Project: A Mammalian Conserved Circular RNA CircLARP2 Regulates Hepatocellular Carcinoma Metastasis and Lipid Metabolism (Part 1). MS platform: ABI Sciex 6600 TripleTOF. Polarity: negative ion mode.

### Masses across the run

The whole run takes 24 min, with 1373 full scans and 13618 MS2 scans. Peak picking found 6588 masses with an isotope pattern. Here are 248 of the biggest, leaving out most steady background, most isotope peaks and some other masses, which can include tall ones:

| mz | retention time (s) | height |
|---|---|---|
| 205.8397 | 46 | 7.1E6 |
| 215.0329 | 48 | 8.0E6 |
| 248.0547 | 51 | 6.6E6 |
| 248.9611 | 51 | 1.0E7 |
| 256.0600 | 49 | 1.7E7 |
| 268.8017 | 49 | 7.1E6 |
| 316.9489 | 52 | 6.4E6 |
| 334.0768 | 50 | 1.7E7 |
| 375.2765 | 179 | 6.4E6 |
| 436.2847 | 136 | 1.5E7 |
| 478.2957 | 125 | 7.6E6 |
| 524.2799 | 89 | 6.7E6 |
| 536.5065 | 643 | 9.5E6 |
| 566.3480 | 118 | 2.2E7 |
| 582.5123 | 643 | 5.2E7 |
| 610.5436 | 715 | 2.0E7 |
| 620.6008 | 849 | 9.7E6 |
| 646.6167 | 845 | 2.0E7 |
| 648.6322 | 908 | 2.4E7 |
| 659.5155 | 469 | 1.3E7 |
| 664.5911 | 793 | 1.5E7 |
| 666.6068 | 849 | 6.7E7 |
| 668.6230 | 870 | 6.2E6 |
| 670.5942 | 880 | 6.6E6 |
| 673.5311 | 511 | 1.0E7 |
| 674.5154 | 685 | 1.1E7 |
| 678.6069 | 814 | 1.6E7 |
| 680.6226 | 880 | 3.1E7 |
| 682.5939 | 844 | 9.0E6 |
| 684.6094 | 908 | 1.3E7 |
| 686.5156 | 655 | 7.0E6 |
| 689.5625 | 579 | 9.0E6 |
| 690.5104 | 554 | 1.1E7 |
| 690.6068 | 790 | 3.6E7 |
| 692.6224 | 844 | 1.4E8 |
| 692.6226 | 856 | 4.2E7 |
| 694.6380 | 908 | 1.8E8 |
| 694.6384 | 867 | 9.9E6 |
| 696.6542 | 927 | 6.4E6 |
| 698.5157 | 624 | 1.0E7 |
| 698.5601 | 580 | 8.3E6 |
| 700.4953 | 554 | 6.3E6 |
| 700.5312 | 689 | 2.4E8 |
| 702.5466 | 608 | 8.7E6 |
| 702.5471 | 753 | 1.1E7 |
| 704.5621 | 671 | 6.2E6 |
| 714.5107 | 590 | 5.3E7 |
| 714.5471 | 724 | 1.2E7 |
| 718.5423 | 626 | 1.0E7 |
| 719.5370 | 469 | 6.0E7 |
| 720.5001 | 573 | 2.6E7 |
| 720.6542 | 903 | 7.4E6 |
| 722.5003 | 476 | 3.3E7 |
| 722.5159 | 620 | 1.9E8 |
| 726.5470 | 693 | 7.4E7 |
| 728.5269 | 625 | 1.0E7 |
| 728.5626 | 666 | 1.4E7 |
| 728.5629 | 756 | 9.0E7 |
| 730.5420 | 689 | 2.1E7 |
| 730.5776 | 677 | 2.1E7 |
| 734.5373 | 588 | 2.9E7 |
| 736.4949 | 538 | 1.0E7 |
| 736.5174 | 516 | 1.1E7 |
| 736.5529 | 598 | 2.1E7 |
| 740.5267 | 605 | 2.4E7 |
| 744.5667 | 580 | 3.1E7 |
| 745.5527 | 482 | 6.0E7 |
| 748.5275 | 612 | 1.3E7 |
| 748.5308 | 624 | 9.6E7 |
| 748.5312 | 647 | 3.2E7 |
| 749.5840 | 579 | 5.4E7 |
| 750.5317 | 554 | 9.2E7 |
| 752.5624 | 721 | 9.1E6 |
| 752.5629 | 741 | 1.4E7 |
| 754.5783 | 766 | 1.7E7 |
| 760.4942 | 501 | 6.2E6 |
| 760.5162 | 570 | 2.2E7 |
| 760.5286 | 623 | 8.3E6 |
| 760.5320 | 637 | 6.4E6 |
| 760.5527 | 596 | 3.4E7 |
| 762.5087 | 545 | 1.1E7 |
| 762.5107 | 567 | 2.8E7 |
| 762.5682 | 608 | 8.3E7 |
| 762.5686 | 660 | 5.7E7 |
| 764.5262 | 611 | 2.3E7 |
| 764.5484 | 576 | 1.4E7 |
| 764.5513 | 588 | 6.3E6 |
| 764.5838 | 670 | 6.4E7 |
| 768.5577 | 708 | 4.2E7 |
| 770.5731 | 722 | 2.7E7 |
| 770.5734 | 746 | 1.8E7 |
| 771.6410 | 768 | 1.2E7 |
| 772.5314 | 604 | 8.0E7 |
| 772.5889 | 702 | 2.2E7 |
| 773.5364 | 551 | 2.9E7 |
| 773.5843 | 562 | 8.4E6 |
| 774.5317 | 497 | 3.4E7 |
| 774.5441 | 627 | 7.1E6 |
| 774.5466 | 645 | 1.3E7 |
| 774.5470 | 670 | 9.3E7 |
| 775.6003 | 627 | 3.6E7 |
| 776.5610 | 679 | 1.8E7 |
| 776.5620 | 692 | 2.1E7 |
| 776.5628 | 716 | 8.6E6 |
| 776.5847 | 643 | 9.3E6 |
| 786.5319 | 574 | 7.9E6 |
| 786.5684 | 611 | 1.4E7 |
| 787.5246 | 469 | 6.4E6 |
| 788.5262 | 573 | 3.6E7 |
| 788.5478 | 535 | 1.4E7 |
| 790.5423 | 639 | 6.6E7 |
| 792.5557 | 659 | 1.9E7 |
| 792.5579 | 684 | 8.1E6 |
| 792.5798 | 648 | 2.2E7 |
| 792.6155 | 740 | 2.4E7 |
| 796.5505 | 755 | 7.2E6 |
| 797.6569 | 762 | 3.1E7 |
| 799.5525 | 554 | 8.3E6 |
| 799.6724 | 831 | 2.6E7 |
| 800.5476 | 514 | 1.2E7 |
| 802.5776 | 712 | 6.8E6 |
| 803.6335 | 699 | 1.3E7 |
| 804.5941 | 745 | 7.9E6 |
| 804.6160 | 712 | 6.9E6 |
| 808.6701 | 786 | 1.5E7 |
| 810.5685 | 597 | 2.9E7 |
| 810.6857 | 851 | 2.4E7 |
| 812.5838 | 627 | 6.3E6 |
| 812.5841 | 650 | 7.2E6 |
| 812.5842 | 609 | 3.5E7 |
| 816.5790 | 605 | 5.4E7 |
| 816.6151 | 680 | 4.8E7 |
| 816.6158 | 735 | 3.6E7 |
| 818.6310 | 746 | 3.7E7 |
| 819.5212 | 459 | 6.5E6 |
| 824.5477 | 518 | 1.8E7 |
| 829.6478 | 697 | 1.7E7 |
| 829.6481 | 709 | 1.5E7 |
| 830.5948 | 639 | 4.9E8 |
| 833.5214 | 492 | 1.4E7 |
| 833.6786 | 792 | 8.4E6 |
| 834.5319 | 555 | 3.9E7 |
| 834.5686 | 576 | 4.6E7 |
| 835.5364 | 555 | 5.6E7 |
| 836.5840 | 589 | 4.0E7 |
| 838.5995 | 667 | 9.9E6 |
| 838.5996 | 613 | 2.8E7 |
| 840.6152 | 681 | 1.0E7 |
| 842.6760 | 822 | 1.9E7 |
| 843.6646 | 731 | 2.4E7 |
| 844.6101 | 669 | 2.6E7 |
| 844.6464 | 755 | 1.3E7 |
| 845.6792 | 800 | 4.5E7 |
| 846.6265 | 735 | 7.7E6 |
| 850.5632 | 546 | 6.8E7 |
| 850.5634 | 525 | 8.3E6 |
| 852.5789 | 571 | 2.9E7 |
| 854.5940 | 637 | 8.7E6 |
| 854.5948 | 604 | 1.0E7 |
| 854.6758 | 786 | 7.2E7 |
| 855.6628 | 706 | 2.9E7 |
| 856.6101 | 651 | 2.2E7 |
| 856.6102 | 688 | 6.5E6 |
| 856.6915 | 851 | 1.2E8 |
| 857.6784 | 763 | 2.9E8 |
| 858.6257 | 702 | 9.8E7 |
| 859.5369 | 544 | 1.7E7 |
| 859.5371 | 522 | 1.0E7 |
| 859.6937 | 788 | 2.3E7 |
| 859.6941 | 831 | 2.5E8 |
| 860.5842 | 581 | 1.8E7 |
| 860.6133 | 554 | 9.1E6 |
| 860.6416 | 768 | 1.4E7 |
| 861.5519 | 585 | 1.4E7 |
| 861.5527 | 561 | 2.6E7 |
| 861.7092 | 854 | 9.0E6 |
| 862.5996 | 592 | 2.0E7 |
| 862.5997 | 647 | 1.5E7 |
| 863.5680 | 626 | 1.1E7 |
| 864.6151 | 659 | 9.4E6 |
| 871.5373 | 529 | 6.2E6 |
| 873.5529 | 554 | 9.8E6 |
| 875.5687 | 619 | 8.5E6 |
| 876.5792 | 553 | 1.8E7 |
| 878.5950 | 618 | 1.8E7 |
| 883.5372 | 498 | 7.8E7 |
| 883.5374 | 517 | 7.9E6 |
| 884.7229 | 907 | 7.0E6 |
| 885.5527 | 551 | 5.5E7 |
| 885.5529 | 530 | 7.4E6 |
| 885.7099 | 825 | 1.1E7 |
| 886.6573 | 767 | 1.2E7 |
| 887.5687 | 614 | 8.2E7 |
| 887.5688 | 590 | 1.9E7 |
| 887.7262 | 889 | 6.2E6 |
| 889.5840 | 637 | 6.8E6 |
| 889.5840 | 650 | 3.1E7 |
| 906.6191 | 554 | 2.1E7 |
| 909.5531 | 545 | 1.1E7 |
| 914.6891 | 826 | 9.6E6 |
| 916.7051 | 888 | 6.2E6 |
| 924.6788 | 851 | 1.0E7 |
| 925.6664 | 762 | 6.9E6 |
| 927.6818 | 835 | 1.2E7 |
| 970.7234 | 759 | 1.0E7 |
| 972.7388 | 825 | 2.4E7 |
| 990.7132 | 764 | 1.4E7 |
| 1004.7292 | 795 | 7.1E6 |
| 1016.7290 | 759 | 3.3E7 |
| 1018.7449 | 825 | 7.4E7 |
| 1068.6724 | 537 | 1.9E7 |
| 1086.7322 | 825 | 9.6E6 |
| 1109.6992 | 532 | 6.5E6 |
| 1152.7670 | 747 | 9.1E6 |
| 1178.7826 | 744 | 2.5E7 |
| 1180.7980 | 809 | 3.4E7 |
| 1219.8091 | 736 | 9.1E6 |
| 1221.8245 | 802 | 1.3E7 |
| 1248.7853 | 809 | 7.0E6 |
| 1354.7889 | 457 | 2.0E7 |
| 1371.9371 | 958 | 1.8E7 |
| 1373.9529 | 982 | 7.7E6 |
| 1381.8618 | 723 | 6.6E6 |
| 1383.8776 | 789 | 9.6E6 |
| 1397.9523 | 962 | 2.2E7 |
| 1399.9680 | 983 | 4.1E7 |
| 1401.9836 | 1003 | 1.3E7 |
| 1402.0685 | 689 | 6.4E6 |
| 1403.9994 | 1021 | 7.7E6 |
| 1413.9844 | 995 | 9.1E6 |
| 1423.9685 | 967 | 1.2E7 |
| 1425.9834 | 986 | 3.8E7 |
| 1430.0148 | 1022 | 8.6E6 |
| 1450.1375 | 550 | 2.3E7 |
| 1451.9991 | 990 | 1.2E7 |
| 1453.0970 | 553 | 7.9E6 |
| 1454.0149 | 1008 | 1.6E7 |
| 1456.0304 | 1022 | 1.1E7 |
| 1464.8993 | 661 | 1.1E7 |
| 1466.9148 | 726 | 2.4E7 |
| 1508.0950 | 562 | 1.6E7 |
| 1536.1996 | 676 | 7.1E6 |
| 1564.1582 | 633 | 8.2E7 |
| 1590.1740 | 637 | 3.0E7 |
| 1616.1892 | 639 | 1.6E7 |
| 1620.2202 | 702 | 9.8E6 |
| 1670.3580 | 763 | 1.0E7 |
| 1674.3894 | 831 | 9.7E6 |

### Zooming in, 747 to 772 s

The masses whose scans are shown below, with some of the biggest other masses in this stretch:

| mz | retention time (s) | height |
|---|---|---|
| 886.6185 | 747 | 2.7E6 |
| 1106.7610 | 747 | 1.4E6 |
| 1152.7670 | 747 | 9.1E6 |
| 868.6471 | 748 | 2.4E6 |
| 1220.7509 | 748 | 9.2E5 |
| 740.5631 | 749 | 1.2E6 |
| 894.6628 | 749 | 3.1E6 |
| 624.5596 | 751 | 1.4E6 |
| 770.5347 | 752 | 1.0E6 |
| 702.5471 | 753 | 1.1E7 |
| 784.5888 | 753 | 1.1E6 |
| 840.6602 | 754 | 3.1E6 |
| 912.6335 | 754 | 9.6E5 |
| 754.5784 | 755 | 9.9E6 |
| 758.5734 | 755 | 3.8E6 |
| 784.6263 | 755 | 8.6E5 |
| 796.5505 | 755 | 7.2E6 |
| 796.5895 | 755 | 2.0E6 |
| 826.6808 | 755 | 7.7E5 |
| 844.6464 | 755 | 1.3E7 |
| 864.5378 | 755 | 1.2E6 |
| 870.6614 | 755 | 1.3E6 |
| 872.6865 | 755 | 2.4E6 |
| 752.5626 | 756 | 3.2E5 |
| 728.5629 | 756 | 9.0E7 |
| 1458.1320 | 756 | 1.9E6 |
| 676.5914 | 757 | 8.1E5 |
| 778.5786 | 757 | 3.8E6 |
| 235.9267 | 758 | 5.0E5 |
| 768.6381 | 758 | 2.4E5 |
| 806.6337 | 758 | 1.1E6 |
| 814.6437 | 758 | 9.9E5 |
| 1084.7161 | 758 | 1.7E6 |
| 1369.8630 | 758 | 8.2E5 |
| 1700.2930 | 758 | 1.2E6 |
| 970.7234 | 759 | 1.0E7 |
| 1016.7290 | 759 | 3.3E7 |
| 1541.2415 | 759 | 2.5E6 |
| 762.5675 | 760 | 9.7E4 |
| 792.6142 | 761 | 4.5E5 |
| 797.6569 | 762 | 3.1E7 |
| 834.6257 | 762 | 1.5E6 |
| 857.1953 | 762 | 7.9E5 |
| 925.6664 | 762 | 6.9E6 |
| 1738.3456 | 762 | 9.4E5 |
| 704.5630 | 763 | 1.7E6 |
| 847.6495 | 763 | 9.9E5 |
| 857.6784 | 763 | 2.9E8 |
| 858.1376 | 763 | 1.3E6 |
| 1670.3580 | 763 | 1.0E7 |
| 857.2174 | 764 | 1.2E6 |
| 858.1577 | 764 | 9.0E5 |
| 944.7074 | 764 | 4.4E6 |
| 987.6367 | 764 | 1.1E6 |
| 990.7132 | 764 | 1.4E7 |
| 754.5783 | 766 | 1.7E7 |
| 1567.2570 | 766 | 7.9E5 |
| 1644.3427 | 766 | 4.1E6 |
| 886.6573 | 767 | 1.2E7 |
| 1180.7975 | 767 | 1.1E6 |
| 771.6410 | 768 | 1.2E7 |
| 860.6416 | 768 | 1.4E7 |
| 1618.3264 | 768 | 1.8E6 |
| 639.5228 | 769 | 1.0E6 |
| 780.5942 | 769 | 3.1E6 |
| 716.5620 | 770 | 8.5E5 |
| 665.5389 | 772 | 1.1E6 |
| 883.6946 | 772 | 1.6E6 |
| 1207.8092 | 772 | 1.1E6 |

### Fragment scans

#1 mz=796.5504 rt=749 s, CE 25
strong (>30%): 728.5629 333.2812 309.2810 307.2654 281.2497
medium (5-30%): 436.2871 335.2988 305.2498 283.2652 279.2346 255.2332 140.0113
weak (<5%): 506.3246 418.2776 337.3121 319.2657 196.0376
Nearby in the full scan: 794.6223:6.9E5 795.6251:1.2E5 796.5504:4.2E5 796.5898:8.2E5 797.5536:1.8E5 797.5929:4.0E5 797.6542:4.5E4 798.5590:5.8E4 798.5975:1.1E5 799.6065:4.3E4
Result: Ion formula C42H80NNaO9P-; adduct and structure open. Class: Glycerophospholipids. Another ion of the same compound would help confirm this.
Fragment ions:
- 255.2332 C16H31O2-
- 279.2346 C18H31O2-
- 281.2497 C18H33O2-
- 283.2652 C18H35O2-
- 305.2498 C20H33O2-
- 307.2654 C20H35O2-
- 309.2810 C20H37O2-
- 319.2657 C21H35O2-
- 333.2812 C22H37O2-
- 436.2871 C28H38NO3-
- 728.5629 C41H79NO7P- (CHNaO2 lost)

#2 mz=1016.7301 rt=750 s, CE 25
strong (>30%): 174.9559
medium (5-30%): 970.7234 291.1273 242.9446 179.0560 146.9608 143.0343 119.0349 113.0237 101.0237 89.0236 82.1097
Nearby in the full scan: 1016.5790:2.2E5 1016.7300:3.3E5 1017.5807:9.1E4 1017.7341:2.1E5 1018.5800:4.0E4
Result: Best ion formula, uncertain: C55H102NO15-. Some main peaks are unassigned, so the spectrum may be mixed.

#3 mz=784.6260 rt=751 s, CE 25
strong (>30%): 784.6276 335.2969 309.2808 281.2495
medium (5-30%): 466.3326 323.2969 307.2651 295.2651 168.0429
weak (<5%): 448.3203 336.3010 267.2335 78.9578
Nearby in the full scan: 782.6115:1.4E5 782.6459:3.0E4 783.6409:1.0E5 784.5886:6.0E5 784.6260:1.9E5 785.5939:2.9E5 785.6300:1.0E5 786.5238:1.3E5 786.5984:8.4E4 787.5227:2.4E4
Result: C45H87NO7P-; most likely C45H88NO7P as [M-H]-. No structure assigned. Class: Glycerophospholipids.
Fragment ions:
- 168.0429 C4H11NO4P-
- 267.2335 C17H31O2-
- 281.2495 C18H33O2-
- 295.2651 C19H35O2-
- 307.2651 C20H35O2-
- 309.2808 C20H37O2-
- 323.2969 C21H39O2-
- 335.2969 C22H39O2-
- 466.3326 C23H49NO6P-
- 784.6276 C45H87NO7P- (precursor)

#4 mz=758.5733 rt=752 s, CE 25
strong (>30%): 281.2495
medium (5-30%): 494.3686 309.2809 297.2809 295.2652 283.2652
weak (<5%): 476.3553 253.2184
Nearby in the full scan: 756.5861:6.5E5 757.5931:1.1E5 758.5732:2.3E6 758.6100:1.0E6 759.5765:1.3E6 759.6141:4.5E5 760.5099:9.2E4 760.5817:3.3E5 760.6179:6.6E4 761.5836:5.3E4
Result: phosphatidylethanolamine; PE 37:1; C42H82NO8P; [M-H]-.
Fragment ions:
- 281.2495 C18H33O2-
- 283.2652 C18H35O2-
- 295.2652 C19H35O2-
- 297.2809 C19H37O2-
- 309.2809 C20H37O2-

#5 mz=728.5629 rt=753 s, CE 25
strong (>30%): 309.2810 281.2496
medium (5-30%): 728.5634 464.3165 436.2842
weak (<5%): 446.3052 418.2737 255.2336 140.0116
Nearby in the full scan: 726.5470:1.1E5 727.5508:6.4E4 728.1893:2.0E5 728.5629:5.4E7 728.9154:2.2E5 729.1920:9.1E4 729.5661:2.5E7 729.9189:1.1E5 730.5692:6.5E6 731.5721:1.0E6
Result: Ion formula C41H79NO7P-; adduct and structure open. Class: Glycerophospholipids.
Fragment ions:
- 281.2496 C18H33O2-
- 309.2810 C20H37O2-
- 436.2842 C21H43NO6P-
- 464.3165 C23H47NO6P-
- 728.5634 C41H79NO7P- (precursor)

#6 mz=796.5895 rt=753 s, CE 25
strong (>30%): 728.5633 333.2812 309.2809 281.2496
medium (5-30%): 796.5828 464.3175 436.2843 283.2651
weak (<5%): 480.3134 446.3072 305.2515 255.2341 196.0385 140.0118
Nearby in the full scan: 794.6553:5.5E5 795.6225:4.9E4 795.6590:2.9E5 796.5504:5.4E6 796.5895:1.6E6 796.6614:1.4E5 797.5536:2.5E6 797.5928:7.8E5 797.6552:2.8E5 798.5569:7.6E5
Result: C45H83NO8P-; most likely C45H84NO8P as [M-H]-. No structure assigned. Class: Glycerophospholipids.
Fragment ions:
- 281.2496 C18H33O2-
- 283.2651 C18H35O2-
- 309.2809 C20H37O2-
- 333.2812 C22H37O2-
- 436.2843 C21H43NO6P-
- 728.5633 C41H79NO7P- (C4H4O lost)
- 796.5828 C45H83NO8P- (precursor)

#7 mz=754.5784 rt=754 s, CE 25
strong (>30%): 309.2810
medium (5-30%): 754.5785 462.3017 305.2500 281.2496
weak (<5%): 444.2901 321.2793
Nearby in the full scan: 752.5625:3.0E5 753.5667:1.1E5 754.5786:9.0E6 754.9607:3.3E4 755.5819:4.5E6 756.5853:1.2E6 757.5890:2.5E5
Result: Ion formula C43H81NO7P-; adduct and structure open. Class: Glycerophospholipids.
Fragment ions:
- 281.2496 C18H33O2-
- 305.2500 C20H33O2-
- 309.2810 C20H37O2-
- 462.3017 C23H45NO6P-
- 754.5785 C43H81NO7P- (precursor)

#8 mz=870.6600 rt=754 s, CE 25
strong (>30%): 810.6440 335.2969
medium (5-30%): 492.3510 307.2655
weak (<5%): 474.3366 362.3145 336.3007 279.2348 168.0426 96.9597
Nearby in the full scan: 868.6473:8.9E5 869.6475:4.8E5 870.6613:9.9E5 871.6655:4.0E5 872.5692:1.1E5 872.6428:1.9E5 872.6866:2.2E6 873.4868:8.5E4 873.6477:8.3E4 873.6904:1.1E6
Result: C49H93NO9P-; most likely C48H92NO7P as [M+HCOO]-. No structure assigned. Class: Glycerophospholipids.
Fragment ions:
- 307.2655 C20H35O2-
- 335.2969 C22H39O2-

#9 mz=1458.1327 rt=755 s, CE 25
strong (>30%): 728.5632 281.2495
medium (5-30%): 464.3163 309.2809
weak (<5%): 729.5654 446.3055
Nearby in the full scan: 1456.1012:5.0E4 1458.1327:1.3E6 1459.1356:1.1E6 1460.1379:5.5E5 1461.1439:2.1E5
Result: Appears at about the same time as scan 5, and the two masses fit one molecule, C41H80NO7P, as [M-H]- there and [2M-H]- here. So this ion is probably C82H159N2O14P2-.
Fragment ions:
- 281.2495 C18H33O2-
- 309.2809 C20H37O2-
- 464.3163 C23H47NO6P-

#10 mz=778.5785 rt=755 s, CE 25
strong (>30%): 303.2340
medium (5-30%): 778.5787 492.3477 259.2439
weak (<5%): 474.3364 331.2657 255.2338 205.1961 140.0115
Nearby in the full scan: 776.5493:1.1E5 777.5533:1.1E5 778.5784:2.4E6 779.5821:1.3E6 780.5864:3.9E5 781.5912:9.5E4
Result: C45H81NO7P-; most likely C45H82NO7P as [M-H]-. No structure assigned. Class: Glycerophospholipids.
Fragment ions:
- 259.2439 C19H31-
- 303.2340 C20H31O2-
- 492.3477 C25H51NO6P-
- 778.5787 C45H81NO7P- (precursor)

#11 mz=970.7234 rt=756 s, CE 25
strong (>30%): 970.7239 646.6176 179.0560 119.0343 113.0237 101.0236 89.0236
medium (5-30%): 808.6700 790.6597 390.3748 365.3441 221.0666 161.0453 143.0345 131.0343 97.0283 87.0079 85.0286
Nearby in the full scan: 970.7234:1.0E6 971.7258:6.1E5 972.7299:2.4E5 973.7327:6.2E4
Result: Comes out with scan 2, and together they fit one molecule, C54H101NO13, as [M+HCOO]- there and [M-H]- here. The ion is then C54H100NO13-.

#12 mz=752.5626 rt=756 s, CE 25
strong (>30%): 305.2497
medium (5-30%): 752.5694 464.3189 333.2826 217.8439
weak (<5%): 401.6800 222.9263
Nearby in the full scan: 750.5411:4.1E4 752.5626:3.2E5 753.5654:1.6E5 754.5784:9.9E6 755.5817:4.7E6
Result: C43H79NO7P-; most likely C43H80NO7P as [M-H]-. No structure assigned. Class: Glycerophospholipids.
Fragment ions:
- 305.2497 C20H33O2-
- 752.5694 C43H79NO7P- (precursor)

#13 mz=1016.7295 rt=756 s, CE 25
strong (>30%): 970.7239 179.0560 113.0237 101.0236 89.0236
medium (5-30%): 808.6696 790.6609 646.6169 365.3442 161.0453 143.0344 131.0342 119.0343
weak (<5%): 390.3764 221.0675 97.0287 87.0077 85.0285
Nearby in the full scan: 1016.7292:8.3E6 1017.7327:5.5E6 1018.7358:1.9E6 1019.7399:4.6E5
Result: Ion formula C55H102NO15-; adduct and structure open. Class: Sphingolipids.
Fragment ions:
- 161.0453 C6H9O5-
- 179.0560 C6H11O6-
- 221.0675 C8H13O7-
- 365.3442 C24H45O2-
- 390.3764 C26H48NO-
- 646.6169 C42H80NO3-
- 790.6609 C48H88NO7-
- 808.6696 C48H90NO8-
- 970.7239 C54H100NO13- (CH2O2 lost)

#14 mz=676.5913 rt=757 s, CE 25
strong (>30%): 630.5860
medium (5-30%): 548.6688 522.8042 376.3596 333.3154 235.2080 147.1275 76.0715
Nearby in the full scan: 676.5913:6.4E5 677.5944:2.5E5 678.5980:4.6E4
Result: Ion formula C42H78NO5-; adduct and structure open.
Fragment ions:
- 235.2080 C16H27O-
- 376.3596 C25H46NO-
- 630.5860 C41H76NO3- (CH2O2 lost)

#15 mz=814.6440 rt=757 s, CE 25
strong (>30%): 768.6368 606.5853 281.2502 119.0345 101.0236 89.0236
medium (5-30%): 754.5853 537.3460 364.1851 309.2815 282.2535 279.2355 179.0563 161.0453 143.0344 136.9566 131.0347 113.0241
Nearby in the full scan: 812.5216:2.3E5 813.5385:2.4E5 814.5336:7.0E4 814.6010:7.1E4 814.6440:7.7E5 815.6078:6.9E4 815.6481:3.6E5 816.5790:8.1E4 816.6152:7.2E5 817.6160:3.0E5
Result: Ion formula C46H88NO10-; adduct and structure open.
Fragment ions:
- 113.0241 C5H5O3-
- 119.0345 C4H7O4-
- 131.0347 C5H7O4-
- 161.0453 C6H9O5-
- 179.0563 C6H11O6-
- 281.2502 C18H33O2-
- 309.2815 C20H37O2-
- 606.5853 C39H76NO3-
- 754.5853 C43H80NO9- (C3H8O lost)
- 768.6368 C45H86NO8- (CH2O2 lost)

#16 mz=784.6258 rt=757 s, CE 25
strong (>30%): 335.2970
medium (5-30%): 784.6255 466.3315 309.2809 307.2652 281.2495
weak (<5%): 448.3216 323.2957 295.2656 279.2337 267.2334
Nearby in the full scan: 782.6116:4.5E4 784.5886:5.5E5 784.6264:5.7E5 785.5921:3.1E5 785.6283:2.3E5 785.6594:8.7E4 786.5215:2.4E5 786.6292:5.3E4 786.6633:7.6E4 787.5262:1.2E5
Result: C45H87NO7P-; most likely C45H88NO7P as [M-H]-. No structure assigned. Class: Glycerophospholipids.
Fragment ions:
- 281.2495 C18H33O2-
- 295.2656 C19H35O2-
- 307.2652 C20H35O2-
- 309.2809 C20H37O2-
- 335.2970 C22H39O2-
- 466.3315 C23H49NO6P-
- 784.6255 C45H87NO7P- (precursor)

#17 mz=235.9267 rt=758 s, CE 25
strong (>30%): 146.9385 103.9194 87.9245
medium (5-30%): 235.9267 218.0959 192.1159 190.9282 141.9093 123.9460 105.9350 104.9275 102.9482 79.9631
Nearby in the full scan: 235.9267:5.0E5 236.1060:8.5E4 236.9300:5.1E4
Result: Likely inorganic or metal-containing ion.

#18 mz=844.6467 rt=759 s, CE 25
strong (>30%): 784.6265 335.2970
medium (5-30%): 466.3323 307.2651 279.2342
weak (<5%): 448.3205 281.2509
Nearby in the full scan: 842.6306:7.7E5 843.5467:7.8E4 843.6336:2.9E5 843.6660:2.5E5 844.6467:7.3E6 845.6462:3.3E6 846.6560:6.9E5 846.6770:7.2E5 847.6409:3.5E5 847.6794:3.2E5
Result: Tentatively the lipid PC O-38:2 (C46H90NO7P, [M+HCOO]-).
Fragment ions:
- 279.2342 C18H31O2-
- 307.2651 C20H35O2-
- 335.2970 C22H39O2-
- 466.3323 C23H49NO6P-
- 784.6265 C45H87NO7P- (C2H4O2 lost)

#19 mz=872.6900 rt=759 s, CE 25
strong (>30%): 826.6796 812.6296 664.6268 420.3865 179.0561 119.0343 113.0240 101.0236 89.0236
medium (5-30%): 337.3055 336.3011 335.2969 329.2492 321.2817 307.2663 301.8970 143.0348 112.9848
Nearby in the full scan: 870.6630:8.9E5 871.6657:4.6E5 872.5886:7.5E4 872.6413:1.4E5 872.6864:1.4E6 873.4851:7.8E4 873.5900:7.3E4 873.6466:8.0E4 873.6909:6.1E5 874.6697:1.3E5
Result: Ion formula C49H94NO11-; adduct and structure open.
Fragment ions:
- 113.0240 C5H5O3-
- 143.0348 C6H7O4-
- 179.0561 C6H11O6-
- 321.2817 C21H37O2-
- 329.2492 C22H33O2-
- 335.2969 C22H39O2-
- 420.3865 C27H50NO2-
- 664.6268 C42H82NO4-
- 812.6296 C46H86NO10- (C3H8O lost)
- 826.6796 C48H92NO9- (CH2O2 lost)

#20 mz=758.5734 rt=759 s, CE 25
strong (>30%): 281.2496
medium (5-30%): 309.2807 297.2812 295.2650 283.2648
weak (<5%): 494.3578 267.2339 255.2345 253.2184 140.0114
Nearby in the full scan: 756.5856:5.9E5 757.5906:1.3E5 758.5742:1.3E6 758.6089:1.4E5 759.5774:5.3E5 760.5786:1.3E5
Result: [M-H]- of PE 37:1, C42H82NO8P (rule-based lipid annotation). Sum composition; the individual chains are not resolved.
Fragment ions:
- 267.2339 C17H31O2-
- 281.2496 C18H33O2-
- 283.2648 C18H35O2-
- 295.2650 C19H35O2-
- 297.2812 C19H37O2-
- 309.2807 C20H37O2-

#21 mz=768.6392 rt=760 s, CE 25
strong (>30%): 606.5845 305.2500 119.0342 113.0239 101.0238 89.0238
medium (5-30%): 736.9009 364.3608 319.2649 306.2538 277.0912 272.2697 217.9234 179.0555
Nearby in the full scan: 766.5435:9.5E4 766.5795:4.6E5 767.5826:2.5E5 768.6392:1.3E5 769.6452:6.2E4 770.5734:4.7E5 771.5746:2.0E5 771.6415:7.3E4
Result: Appears at about the same time as scan 15, whose fragments include this mass, so it may be a piece broken off in the ion source. Going by this scan only: Probably HexCer 39:1;O2, C45H87NO8, as [M-H]-.
Fragment ions:
- 89.0238 C3H5O3-
- 101.0238 C4H5O3-
- 113.0239 C5H5O3-
- 305.2500 C20H33O2-
- 319.2649 C21H35O2-
- 606.5845 C39H76NO3-

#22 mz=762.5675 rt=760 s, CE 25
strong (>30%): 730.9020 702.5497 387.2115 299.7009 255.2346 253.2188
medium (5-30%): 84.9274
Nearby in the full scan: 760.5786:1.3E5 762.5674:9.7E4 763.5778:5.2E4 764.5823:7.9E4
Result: Best ion formula, uncertain: C41H81NO9P-. Class: Glycerophospholipids.
Fragment ions:
- 253.2188 C16H29O2-
- 255.2346 C16H31O2-
- 387.2115 C23H32O3P-

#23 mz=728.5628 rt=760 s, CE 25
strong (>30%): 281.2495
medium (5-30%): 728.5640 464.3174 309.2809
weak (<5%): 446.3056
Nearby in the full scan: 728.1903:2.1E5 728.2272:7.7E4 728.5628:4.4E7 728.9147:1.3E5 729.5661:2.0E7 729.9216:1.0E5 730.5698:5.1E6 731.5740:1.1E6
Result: Ion formula C41H79NO7P-; adduct and structure open. Class: Glycerophospholipids.
Fragment ions:
- 281.2495 C18H33O2-
- 309.2809 C20H37O2-
- 464.3174 C23H47NO6P-
- 728.5640 C41H79NO7P- (precursor)

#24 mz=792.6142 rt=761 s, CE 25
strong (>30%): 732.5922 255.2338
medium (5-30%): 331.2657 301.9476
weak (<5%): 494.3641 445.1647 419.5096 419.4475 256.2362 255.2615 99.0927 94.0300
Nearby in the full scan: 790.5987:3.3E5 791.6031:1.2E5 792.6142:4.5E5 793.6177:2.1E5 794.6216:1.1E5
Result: Ion formula C43H87NO9P-; adduct and structure open. Class: Glycerophospholipids.
Fragment ions:
- 255.2338 C16H31O2-
- 331.2657 C22H35O2-
- 494.3641 C25H53NO6P-
- 732.5922 C41H83NO7P- (C2H4O2 lost)

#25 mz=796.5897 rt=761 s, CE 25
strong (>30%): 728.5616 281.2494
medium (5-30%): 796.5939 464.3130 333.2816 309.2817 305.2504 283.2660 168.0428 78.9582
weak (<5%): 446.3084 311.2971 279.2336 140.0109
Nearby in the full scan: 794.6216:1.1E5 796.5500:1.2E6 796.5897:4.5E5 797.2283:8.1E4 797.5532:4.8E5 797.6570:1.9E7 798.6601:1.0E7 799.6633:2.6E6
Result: C45H83NO8P-; most likely C45H84NO8P as [M-H]-. No structure assigned. Class: Glycerophospholipids.
Fragment ions:
- 168.0428 C4H11NO4P-
- 281.2494 C18H33O2-
- 283.2660 C18H35O2-
- 305.2504 C20H33O2-
- 309.2817 C20H37O2-
- 333.2816 C22H37O2-
- 728.5616 C41H79NO7P- (C4H4O lost)
- 796.5939 C45H83NO8P- (precursor)

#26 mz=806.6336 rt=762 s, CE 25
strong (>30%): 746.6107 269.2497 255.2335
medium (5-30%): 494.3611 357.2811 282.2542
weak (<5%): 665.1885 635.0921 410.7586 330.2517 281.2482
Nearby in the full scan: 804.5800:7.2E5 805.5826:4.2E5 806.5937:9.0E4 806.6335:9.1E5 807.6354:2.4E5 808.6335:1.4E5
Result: Tentatively the lipid PC O-35:0 (C43H88NO7P, [M+HCOO]-).
Fragment ions:
- 255.2335 C16H31O2-
- 269.2497 C17H33O2-
- 357.2811 C24H37O2-
- 746.6107 C42H85NO7P- (C2H4O2 lost)

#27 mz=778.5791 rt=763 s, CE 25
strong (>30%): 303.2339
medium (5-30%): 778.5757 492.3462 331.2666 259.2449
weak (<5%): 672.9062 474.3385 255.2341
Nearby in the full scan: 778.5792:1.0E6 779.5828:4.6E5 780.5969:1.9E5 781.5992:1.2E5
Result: C45H81NO7P-; most likely C45H82NO7P as [M-H]-. No structure assigned. Class: Glycerophospholipids.
Fragment ions:
- 259.2449 C19H31-
- 303.2339 C20H31O2-
- 492.3462 C25H51NO6P-
- 778.5757 C45H81NO7P- (precursor)

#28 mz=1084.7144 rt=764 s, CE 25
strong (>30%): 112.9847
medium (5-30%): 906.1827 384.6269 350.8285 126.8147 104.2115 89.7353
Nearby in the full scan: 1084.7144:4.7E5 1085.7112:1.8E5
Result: This mass peaks at the same time as that of scan 2, and the two masses fit one molecule, C54H101NO13, as [M+HCOO]- there and [M+HCOO+HCOONa]- here. That would make the ion C56H103NNaO17-.

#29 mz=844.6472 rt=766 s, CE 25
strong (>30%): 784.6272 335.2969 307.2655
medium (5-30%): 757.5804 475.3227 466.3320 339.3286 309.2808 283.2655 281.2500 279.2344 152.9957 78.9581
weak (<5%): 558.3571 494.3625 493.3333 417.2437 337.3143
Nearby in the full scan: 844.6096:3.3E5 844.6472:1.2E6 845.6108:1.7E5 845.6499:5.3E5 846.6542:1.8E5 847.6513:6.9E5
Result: Tentatively the lipid PC O-38:2 (C46H90NO7P, [M+HCOO]-).
Fragment ions:
- 152.9957 C3H6O5P-
- 279.2344 C18H31O2-
- 281.2500 C18H33O2-
- 283.2655 C18H35O2-
- 307.2655 C20H35O2-
- 309.2808 C20H37O2-
- 335.2969 C22H39O2-
- 339.3286 C22H43O2-
- 417.2437 C28H33O3-
- 466.3320 C23H49NO6P-
- 757.5804 C46H80NO5P-•
- 784.6272 C45H87NO7P- (C2H4O2 lost)

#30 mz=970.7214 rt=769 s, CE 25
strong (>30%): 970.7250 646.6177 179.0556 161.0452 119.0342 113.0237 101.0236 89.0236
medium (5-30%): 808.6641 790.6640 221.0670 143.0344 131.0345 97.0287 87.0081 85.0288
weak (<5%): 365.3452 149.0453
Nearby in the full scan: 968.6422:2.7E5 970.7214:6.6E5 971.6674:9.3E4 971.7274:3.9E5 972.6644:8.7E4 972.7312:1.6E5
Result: This mass peaks at the same time as that of scan 2, and the two masses fit one molecule, C54H101NO13, as [M+HCOO]- there and [M-H]- here. That would make the ion C54H100NO13-.

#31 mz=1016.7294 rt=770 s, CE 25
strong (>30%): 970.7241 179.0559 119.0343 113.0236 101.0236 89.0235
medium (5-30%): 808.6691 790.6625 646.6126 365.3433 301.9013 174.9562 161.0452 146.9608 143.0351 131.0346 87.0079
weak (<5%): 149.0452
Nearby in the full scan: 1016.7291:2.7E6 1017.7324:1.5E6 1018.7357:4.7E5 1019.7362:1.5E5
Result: Ion formula C55H102NO15-; adduct and structure open.

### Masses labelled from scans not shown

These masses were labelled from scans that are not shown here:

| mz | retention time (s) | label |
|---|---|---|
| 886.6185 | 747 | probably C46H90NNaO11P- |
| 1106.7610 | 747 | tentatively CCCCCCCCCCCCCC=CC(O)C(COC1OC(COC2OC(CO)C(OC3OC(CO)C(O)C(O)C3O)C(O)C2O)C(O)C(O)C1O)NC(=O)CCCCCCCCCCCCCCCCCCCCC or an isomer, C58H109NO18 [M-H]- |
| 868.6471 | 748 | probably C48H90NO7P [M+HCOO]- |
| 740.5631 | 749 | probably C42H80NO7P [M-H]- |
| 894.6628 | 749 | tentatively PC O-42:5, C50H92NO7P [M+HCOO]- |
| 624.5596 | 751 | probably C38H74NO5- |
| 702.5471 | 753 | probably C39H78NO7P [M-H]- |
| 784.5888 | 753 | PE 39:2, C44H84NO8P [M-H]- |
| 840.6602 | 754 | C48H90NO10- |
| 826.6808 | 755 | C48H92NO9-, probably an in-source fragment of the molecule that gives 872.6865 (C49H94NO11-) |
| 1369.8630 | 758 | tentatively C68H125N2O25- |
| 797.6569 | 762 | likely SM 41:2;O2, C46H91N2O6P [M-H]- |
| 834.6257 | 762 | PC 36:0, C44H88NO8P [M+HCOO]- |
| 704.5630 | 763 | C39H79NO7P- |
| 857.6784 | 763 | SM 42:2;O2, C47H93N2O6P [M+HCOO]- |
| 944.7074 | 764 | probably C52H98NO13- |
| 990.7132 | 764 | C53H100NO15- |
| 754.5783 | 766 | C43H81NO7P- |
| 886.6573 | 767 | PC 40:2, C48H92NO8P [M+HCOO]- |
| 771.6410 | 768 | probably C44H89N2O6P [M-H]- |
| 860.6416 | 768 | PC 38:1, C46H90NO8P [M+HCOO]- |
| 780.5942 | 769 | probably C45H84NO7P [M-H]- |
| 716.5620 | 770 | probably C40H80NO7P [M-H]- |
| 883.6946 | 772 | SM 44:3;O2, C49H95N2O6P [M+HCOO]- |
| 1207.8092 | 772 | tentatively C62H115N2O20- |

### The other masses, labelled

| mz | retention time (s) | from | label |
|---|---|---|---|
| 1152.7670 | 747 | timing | probably [M+HCOO]- of the molecule that gives 1106.7610 (C58H109NO18) |
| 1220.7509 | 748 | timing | probably [M+CF3COO]- of the molecule that gives 1106.7610 (C58H109NO18) |
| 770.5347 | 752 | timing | probably [M-H+HCOONa]- of the molecule that gives 702.5471 (C39H78NO7P) |
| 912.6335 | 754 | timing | probably [M+HCOO+HCOONa]- of the molecule that gives 844.6464 (tentatively PC O-38:2) |
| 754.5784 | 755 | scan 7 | C43H81NO7P- |
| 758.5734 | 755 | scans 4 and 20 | PE 37:1, C42H82NO8P [M-H]- |
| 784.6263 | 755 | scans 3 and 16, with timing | C45H87NO7P-, probably an in-source fragment of the molecule that gives 844.6464 (tentatively PC O-38:2) |
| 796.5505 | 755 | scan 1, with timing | probably [M-H+HCOONa]- of the molecule that gives 728.5629 (C41H80NO7P) |
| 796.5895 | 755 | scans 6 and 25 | probably C45H84NO8P [M-H]- |
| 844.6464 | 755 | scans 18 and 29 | tentatively PC O-38:2, C46H90NO7P [M+HCOO]- |
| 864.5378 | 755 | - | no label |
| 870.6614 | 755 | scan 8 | probably C48H92NO7P [M+HCOO]- |
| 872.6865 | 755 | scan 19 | C49H94NO11- |
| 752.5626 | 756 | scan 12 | probably C43H80NO7P [M-H]- |
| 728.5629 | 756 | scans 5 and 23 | C41H79NO7P-, which with 796.5505 and 1458.1320 fits [M-H]- of C41H80NO7P |
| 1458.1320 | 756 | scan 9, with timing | probably [2M-H]- of the molecule that gives 728.5629 (C41H80NO7P) |
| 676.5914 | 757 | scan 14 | C42H78NO5- |
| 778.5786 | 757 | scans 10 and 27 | probably C45H82NO7P [M-H]- |
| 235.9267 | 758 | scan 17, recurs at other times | probably an inorganic or metal-containing ion (perhaps background, or a peak's tail) |
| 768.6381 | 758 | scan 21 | likely HexCer 39:1;O2, C45H87NO8 [M-H]- |
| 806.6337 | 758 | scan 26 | tentatively PC O-35:0, C43H88NO7P [M+HCOO]- |
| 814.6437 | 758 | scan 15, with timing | probably [M+HCOO]- of the molecule that gives 768.6381 (likely HexCer 39:1;O2) |
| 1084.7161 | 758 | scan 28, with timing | probably [M+HCOO+HCOONa]- of the molecule that gives 1016.7290 (tentatively C54H101NO13) |
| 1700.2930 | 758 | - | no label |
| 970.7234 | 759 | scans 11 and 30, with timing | probably [M-H]- of the molecule that gives 1016.7290 (tentatively C54H101NO13) |
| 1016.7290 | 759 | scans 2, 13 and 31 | tentatively C55H102NO15- (the spectrum may be mixed), which with 970.7234 and 1084.7161 fits [M+HCOO]- of C54H101NO13 |
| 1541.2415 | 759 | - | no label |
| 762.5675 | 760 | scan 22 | tentatively C41H81NO9P- |
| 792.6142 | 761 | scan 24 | C43H87NO9P- |
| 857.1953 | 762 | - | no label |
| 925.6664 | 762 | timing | probably [M+HCOO+HCOONa]- of the molecule that gives 857.6784 (SM 42:2;O2) |
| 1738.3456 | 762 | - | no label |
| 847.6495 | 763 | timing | probably [M+Cl]- of the molecule that gives 857.6784 (SM 42:2;O2) |
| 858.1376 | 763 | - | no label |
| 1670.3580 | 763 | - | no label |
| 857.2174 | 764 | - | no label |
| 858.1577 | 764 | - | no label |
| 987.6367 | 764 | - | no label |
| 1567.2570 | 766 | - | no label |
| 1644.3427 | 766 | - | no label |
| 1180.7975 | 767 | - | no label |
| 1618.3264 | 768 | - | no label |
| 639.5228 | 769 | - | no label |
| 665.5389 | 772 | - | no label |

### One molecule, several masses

- At 747 s, 3 masses probably come from one molecule, tentatively CCCCCCCCCCCCCC=CC(O)C(COC1OC(COC2OC(CO)C(OC3OC(CO)C(O)C(O)C3O)C(O)C2O)C(O)C(O)C1O)NC(=O)CCCCCCCCCCCCCCCCCCCCC or an isomer (C58H109NO18): 1106.7610 [M-H]-, 1152.7670 [M+HCOO]- and 1220.7509 [M+CF3COO]-.
- At 753 s, 2 masses probably come from one molecule, C39H78NO7P: 702.5471 [M-H]- and 770.5347 [M-H+HCOONa]-.
- At 755 s, 3 masses probably come from one molecule, tentatively PC O-38:2 (C46H90NO7P): 844.6464 [M+HCOO]-, 912.6335 [M+HCOO+HCOONa]- and 784.6263 fragment.
- At 756 s, 3 masses probably come from one molecule, C41H80NO7P: 728.5629 [M-H]-, 796.5505 [M-H+HCOONa]- and 1458.1320 [2M-H]-.
- At 758 s, 2 masses probably come from one molecule, likely HexCer 39:1;O2 (C45H87NO8): 768.6381 [M-H]- and 814.6437 [M+HCOO]-.
- At 759 s, 3 masses probably come from one molecule, C54H101NO13: 1016.7290 [M+HCOO]-, 970.7234 [M-H]- and 1084.7161 [M+HCOO+HCOONa]-.
- At 763 s, 3 masses probably come from one molecule, SM 42:2;O2 (C47H93N2O6P): 857.6784 [M+HCOO]-, 847.6495 [M+Cl]- and 925.6664 [M+HCOO+HCOONa]-.